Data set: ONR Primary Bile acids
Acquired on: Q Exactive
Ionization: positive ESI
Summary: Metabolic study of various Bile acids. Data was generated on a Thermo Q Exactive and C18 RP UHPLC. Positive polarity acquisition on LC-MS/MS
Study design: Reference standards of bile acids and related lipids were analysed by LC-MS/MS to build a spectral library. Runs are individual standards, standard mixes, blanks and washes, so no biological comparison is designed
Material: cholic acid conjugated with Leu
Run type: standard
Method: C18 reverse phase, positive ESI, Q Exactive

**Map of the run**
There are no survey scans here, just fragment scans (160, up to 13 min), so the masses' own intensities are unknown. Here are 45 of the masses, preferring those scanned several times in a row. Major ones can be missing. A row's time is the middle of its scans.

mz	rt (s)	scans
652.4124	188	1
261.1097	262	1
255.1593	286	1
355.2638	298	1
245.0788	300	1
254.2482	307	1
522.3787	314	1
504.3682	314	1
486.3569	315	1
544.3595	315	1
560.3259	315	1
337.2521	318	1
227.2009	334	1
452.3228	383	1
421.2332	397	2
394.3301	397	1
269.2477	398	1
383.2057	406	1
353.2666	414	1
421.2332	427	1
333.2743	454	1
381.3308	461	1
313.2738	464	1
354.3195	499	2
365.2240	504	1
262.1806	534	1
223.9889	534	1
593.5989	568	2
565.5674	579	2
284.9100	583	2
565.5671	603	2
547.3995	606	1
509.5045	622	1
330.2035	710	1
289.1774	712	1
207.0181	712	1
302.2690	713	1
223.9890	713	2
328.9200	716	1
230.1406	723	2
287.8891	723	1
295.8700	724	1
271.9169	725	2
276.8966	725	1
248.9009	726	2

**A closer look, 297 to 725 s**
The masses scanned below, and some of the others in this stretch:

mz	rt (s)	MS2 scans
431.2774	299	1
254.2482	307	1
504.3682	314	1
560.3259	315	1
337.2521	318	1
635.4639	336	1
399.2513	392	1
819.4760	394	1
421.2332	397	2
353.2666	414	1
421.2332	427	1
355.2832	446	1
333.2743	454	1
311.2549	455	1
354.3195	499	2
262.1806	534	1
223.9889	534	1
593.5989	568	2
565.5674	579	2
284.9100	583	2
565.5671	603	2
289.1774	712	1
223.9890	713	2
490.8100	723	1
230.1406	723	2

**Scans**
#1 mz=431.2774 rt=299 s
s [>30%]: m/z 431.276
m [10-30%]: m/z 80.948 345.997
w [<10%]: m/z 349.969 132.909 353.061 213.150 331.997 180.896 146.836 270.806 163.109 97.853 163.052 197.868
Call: Ion formula probably C24H40NaO5+. Another ion of the same compound would help confirm this.

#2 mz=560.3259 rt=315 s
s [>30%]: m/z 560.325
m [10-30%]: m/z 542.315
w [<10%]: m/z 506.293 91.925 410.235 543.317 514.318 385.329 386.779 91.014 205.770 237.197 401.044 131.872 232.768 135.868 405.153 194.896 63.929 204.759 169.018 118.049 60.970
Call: Losses from the precursor: H2O to 542.315, CH2O2 to 514.318, 3 H2O to 506.293. Small ions: 118.049 C4H8NO3+. Tentative formulas, best first: C31H47ClN3O4+ 0.10.

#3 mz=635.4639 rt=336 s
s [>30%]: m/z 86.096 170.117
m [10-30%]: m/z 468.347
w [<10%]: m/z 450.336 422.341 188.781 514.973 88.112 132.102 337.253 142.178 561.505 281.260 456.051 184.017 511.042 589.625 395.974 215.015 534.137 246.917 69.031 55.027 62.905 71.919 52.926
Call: Small ions: 132.102 C6H14NO2+, 88.112 C5H14N+, 86.096 C5H12N+. Tentative formulas, best first: C36H63N2O7+ 0.17.

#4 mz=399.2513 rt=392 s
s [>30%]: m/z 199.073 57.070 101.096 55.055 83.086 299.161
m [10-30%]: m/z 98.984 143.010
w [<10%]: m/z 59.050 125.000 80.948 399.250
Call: Best structure, with high confidence: Tri(butoxyethyl)phosphate, CCCCOCCOP(=O)(OCCOCCCC)OCCOCCCC (C18H39O7P, [M+H]+). Confidence 0.97. Likely class: Organic phosphoric acids and derivatives.
Chance of each structure for C18H39O7P [M+H]+:
- Tri(butoxyethyl)phosphate, CCCCOCCOP(=O)(OCCOCCCC)OCCOCCCC, p=0.97
- other, p=0.03
Assigned peaks:
- 55.055 = C4H7+
- 57.070 = C4H9+ from *CCCC
- 59.050 = C3H7O+
- 83.086 = C6H11+
- 98.984 = H4O4P+
- 101.096 = C6H13O+ from *CCOCCCC
- 125.000 = C2H6O4P+
- 143.010 = C2H8O5P+
- 199.073 = C6H16O5P+
- 299.161 = C12H28O6P+ from *OP(=O)(OCCOCCCC)OCCOCCCC
- 399.250 = precursor

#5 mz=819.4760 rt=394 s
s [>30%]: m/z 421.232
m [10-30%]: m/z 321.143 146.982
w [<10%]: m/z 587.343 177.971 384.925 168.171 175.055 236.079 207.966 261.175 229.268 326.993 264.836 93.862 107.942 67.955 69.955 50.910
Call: Comes out with scan 4, and together they fit one molecule, C18H39O7P, as [M+H]+ there and [2M+Na]+ here. The ion is then C36H78NaO14P2+.
Assigned peaks:
- 321.143 = C12H27NaO6P+
- 421.232 = C18H39NaO7P+
- 587.343 = C25H58NaO9P2+

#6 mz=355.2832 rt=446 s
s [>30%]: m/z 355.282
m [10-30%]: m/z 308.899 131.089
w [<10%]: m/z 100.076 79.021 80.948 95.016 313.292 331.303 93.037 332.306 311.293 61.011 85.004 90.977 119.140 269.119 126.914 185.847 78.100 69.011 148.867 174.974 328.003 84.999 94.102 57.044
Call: Ion formula C19H40NaO4+; adduct and structure open. Another ion of the same compound would help confirm this.

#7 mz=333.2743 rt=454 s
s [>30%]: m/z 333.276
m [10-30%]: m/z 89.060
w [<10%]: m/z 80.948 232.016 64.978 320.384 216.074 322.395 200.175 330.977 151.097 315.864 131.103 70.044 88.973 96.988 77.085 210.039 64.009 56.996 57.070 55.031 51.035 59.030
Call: Small ions: 89.060 C4H9O2+, 57.070 C4H9+.

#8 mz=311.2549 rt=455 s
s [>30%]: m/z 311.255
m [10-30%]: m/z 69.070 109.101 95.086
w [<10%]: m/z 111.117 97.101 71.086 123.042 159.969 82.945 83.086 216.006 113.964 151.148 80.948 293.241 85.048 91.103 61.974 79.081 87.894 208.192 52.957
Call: Small ions: 111.117 C8H15+, 109.101 C8H13+, 97.101 C7H13+, 95.086 C7H11+, 83.086 C6H11+, 71.086 C5H11+, 69.070 C5H9+.

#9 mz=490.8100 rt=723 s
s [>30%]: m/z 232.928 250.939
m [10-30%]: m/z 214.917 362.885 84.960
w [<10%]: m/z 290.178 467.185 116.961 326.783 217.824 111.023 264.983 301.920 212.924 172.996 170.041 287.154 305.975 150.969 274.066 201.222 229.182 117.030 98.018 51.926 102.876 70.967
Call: Likely inorganic or metal-containing ion. Confidence 0.65.

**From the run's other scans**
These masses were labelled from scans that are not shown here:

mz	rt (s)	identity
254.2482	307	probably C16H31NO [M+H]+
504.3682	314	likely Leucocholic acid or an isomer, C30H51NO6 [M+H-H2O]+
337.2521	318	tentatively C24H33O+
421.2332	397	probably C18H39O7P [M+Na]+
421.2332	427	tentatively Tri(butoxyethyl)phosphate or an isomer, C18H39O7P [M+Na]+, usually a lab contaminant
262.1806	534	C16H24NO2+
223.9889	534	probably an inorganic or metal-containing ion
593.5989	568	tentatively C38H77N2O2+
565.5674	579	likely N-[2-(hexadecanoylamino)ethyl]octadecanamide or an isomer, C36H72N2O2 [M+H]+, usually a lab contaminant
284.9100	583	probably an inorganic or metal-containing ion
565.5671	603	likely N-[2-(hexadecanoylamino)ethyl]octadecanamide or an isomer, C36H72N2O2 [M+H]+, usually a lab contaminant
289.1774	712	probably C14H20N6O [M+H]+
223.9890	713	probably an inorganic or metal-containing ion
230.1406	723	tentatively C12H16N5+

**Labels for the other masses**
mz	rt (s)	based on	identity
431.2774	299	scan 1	tentatively C24H40NaO5+
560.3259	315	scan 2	unassigned
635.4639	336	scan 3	unassigned
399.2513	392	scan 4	Tri(butoxyethyl)phosphate, C18H39O7P [M+H]+, usually a lab contaminant
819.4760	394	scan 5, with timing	probably [2M+Na]+ of the molecule that gives 399.2513 (Tri(butoxyethyl)phosphate), usually a lab contaminant
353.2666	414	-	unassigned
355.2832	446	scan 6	probably C19H40NaO4+
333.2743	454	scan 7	unassigned
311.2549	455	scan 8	unassigned
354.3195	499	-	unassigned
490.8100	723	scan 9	probably an inorganic or metal-containing ion

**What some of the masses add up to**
- At 392 s, 2 masses probably come from one molecule, Tri(butoxyethyl)phosphate (C18H39O7P), usually a lab contaminant: 399.2513 [M+H]+ and 819.4760 [2M+Na]+.